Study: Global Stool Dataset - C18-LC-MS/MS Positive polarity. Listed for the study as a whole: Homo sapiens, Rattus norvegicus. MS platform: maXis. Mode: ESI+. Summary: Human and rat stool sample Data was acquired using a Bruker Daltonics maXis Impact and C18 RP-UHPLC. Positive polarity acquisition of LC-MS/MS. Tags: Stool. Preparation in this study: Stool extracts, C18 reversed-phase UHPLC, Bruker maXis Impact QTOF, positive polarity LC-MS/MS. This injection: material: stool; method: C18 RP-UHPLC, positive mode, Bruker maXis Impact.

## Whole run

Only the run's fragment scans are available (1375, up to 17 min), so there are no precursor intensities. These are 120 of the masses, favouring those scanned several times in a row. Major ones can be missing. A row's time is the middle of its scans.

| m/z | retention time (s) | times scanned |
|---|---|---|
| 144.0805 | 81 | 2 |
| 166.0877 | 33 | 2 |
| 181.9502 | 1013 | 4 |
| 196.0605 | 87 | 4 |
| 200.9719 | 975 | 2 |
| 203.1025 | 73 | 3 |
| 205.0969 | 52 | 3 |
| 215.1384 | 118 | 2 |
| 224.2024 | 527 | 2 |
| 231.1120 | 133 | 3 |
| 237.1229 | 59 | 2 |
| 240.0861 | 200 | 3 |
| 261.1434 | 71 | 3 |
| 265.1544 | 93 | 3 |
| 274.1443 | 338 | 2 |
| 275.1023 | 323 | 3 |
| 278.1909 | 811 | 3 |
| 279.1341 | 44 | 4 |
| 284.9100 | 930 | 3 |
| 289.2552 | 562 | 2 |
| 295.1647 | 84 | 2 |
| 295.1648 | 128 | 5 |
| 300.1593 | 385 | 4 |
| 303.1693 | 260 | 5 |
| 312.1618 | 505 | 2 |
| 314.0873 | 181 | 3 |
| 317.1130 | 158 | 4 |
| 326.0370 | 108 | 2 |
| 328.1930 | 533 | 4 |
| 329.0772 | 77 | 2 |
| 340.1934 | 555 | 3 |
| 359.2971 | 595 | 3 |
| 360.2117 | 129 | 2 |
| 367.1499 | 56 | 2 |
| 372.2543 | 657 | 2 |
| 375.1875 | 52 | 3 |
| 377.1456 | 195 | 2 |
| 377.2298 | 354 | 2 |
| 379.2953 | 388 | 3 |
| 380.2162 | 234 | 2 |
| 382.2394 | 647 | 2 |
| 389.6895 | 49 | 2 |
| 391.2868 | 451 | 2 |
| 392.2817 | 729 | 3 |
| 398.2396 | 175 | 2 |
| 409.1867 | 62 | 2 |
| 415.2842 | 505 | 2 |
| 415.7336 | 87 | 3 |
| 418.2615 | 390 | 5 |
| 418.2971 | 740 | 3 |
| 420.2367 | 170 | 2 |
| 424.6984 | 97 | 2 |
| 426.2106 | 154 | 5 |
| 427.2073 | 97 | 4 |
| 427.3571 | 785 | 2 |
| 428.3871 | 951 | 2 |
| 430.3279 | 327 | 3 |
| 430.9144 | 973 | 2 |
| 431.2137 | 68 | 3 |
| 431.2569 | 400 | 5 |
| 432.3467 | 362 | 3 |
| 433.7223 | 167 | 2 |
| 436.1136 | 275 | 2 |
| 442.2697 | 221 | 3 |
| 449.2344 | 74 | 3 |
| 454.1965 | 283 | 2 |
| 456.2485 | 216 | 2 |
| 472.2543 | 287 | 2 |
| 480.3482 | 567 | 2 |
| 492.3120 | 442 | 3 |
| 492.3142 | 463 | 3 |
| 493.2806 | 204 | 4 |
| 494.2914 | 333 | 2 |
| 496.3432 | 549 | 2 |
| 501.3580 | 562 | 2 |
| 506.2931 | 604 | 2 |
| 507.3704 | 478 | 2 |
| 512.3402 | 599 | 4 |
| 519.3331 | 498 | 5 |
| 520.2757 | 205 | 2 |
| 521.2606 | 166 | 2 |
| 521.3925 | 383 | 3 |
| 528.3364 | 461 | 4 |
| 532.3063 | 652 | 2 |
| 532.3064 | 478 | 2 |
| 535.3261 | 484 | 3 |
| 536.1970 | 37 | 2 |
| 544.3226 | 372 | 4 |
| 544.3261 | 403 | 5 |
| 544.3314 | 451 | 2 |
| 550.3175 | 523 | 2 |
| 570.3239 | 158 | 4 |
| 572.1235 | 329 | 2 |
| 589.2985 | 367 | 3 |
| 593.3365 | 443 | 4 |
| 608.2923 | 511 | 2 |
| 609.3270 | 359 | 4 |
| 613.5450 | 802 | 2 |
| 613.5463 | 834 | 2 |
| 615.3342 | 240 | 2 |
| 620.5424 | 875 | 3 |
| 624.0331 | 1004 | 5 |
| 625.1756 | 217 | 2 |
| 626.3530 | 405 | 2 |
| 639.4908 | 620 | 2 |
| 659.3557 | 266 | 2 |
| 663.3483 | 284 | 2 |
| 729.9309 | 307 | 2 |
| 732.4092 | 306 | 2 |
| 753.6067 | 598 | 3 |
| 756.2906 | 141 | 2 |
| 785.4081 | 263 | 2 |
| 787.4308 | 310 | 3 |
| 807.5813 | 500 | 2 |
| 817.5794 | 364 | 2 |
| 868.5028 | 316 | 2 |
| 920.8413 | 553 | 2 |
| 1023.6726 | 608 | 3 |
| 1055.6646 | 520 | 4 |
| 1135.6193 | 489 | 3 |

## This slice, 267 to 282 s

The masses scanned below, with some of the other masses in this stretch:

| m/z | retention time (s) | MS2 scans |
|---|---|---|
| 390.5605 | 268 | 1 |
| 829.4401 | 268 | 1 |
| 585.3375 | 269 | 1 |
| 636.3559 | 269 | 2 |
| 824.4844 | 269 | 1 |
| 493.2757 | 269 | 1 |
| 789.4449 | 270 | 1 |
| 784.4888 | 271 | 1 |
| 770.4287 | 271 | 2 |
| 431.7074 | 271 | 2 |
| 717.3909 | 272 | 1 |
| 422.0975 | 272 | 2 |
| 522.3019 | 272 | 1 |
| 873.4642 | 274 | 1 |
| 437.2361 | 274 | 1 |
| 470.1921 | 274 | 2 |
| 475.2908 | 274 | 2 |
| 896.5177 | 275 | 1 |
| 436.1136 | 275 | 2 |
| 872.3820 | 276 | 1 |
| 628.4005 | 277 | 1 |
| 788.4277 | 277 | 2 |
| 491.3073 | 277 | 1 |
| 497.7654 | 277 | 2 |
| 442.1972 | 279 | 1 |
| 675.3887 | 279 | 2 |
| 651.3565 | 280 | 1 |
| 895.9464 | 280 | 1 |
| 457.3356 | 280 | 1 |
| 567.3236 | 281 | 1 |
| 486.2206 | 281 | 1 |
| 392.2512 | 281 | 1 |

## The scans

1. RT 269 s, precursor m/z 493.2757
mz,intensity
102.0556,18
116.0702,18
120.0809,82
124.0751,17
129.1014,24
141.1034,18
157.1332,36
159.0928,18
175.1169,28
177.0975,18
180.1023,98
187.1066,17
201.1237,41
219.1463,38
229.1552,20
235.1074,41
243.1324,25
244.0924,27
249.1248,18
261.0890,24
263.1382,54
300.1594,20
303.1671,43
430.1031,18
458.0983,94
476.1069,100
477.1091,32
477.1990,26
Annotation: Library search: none. No confident formula. By mass alone: 116.0702 C5H10NO2+, 102.0556 C4H8NO2+.

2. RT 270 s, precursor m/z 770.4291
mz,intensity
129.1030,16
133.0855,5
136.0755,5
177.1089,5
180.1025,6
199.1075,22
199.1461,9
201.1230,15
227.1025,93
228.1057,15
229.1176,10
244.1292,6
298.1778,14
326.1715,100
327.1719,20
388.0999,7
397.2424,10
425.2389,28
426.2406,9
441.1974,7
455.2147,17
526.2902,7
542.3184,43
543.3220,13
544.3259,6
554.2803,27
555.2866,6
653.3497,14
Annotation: Fragment formulas: 201.1230 C9H17N2O3+, 199.1075 C9H15N2O3+, 129.1030 C6H13N2O+. Ion C35H60N7O12+, likely [M+H]+ of C35H59N7O12; structure open. Estimated probability 0.84.

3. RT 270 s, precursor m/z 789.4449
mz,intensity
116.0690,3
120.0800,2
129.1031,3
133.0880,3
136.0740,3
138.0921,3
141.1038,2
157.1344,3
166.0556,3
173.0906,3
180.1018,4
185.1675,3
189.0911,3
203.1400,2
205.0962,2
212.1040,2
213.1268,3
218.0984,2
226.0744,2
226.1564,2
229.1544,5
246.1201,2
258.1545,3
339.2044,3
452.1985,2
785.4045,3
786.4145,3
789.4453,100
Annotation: Ion formula probably C38H61N8O10+. This scan alone may not settle the call. Estimated probability 0.55.

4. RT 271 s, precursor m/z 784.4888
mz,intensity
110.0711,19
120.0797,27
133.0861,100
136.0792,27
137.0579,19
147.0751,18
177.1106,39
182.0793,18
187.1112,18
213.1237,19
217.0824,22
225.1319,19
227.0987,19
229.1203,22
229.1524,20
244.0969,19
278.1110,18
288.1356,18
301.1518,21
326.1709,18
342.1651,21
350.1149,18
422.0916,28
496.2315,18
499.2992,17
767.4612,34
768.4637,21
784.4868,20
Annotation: Ion formula probably C34H74NO18+. This scan alone may not settle the call. Estimated probability 0.71.

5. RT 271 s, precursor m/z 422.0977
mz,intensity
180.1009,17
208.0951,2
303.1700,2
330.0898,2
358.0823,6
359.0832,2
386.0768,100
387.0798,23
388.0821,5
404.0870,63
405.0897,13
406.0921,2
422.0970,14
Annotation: Ion formula probably C21H16N3O7+. Estimated probability 0.66.

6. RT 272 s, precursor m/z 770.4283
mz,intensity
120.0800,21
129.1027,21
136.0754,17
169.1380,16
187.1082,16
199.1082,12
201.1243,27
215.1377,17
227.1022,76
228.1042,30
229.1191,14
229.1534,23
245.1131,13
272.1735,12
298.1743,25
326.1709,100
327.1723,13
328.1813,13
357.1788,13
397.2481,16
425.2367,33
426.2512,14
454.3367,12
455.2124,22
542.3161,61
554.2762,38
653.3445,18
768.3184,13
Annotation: Ion C35H60N7O12+, likely [M+H]+ of C35H59N7O12; structure open. This scan alone may not settle the call. Estimated probability 0.78.

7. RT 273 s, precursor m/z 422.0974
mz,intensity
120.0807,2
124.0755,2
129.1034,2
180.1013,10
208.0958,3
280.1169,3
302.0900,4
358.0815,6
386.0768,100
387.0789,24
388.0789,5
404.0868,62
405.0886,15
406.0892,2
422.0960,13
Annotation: Assigned product ions: 404.0868 C21H14N3O6+, 386.0768 C21H12N3O5+. Ion formula probably C21H16N3O7+. Estimated probability 0.66.

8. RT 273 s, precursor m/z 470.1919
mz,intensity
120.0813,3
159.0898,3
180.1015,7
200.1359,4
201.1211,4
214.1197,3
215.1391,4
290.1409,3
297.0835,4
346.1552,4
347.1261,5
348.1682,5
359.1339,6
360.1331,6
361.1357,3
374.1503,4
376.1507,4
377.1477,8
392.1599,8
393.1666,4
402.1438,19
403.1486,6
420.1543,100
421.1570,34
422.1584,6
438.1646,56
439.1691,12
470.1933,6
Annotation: Likely metal adduct ion. Estimated probability 0.52.

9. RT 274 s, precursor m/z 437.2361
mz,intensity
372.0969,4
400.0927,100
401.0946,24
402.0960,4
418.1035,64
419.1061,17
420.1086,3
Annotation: Ion formula probably C18H38NaO10+. This scan alone may not settle the call. Some main peaks are unassigned, so the spectrum may be mixed.

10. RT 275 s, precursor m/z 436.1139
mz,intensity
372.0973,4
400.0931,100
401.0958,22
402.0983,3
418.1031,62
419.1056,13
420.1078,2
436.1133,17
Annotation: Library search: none. Formula candidates: C20H19N3NaO7+, score 0.35. Mass differences fit H2O to 418.1031, 2 H2O to 400.0931.

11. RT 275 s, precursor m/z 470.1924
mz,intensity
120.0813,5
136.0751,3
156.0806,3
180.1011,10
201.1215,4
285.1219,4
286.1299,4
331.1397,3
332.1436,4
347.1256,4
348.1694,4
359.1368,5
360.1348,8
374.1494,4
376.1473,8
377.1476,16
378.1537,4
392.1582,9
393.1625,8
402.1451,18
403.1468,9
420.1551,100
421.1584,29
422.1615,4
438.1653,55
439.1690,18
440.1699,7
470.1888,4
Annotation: Likely metal adduct ion. Estimated probability 0.52.

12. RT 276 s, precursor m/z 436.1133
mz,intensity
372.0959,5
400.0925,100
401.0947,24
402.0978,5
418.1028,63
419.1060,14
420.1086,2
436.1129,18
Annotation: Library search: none. No confident formula. Mass differences fit H2O to 418.1028, 2 H2O to 400.0925.

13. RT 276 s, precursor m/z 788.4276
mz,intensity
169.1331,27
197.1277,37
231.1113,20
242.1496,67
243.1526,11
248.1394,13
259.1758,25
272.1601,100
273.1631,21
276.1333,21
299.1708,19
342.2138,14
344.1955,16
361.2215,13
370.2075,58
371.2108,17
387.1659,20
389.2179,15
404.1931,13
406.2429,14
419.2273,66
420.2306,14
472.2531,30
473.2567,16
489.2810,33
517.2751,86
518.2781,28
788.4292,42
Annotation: Fragment formulas: 259.1758 C11H23N4O3+, 169.1331 C9H17N2O+. Ion formula probably C37H58N9O10+. Estimated probability 0.53.

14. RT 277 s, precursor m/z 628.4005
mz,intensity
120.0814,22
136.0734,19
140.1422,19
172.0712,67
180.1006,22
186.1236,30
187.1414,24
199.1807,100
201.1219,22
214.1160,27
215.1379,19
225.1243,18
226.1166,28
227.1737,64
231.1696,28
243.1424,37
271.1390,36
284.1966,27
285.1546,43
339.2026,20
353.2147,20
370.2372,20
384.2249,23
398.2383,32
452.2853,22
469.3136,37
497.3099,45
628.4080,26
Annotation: Assigned ions: 370.2372 C18H32N3O5+, 226.1166 C5H16N5O5+, 199.1807 C11H23N2O+, 186.1236 C8H16N3O2+, 172.0712 C6H10N3O3+, 140.1422 C9H18N+. Ion C29H54N7O8+, likely [M+H]+ of C29H53N7O8; structure open. Estimated probability 0.95.

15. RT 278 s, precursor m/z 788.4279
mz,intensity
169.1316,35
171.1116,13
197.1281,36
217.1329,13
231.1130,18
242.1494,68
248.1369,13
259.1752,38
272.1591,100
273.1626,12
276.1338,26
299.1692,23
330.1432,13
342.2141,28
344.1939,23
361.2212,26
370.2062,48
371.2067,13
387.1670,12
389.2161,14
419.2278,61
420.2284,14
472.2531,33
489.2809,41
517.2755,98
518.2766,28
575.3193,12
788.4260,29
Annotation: Ion formula probably C37H58N9O10+. Estimated probability 0.53.

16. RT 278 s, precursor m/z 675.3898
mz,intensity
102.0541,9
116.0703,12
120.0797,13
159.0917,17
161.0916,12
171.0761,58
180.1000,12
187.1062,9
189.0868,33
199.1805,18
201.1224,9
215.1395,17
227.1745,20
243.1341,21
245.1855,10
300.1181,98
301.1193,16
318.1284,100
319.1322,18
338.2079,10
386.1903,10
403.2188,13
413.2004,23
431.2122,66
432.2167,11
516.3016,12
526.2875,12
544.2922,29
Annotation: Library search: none. No confident formula. By mass alone: 116.0703 C5H10NO2+, 102.0541 C4H8NO2+.

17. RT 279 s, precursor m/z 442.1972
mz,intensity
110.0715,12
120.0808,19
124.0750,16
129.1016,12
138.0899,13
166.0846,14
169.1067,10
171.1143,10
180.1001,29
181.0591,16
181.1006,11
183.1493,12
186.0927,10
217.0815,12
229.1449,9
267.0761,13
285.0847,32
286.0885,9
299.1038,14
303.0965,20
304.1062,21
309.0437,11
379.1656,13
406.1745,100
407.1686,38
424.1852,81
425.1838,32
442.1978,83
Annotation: Ion C23H28N3O6+, likely [M+H]+ of C23H27N3O6; structure open. This scan alone may not settle the call. Estimated probability 0.78.

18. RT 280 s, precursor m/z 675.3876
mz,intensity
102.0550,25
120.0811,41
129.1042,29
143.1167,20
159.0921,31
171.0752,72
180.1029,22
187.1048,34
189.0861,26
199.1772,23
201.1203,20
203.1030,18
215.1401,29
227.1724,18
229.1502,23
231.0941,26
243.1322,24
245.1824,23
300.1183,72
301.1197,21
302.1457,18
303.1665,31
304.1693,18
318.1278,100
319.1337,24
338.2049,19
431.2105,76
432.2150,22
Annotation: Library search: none. No confident formula. By mass alone: 129.1042 C6H13N2O+, 102.0550 C4H8NO2+.

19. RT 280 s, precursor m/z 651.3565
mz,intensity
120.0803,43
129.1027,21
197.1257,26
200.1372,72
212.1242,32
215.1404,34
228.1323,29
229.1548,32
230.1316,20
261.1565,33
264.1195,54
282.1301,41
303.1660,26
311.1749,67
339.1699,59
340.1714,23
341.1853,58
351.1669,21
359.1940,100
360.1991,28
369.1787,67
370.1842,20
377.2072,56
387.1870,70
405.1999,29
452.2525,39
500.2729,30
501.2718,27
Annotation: Fragment formulas: 452.2525 C20H38NO10+, 387.1870 C16H27N4O7+, 264.1195 C9H18N3O6+, 215.1404 C10H19N2O3+. Ion C32H51N4O10+, likely [M+H]+ of C32H50N4O10; structure open. Estimated probability 0.87. Likely class: Carboxylic acids and derivatives.
Possible structures for C32H50N4O10 [M+H]+ (probability):
0.18 CC(C)CC(NC(=O)C(Cc1ccccc1)NCC(=O)C(O)C(O)C(O)CO)C(=O)NC(CC(C)C)C(=O)N1CCCC1C(=O)O (in silico)
0.82 something else

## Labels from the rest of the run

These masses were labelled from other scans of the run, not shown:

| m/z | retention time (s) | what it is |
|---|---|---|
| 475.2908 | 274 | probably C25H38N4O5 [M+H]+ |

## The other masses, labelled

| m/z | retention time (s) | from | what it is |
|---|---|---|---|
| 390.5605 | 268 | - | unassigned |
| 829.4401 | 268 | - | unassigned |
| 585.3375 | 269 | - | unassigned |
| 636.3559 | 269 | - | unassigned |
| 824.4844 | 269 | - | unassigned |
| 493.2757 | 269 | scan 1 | unassigned |
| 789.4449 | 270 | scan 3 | tentatively C38H61N8O10+ |
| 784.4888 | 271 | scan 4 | tentatively C34H74NO18+ |
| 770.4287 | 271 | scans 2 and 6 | probably C35H59N7O12 [M+H]+ |
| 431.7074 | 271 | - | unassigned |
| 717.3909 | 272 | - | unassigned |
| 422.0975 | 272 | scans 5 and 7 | tentatively C21H16N3O7+ |
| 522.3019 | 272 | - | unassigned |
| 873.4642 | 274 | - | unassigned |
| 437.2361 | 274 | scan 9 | tentatively C18H38NaO10+ (the spectrum may be mixed) |
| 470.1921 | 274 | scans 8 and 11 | probably a metal adduct ion |
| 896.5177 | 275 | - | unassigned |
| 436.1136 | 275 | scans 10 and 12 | unassigned |
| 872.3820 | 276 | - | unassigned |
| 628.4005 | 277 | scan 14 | probably C29H53N7O8 [M+H]+ |
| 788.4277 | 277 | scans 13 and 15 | tentatively C37H58N9O10+ |
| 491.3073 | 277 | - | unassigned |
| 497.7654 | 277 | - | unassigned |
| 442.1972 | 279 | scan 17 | probably C23H27N3O6 [M+H]+ |
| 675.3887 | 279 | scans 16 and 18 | unassigned |
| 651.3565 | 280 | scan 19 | probably C32H50N4O10 [M+H]+ |
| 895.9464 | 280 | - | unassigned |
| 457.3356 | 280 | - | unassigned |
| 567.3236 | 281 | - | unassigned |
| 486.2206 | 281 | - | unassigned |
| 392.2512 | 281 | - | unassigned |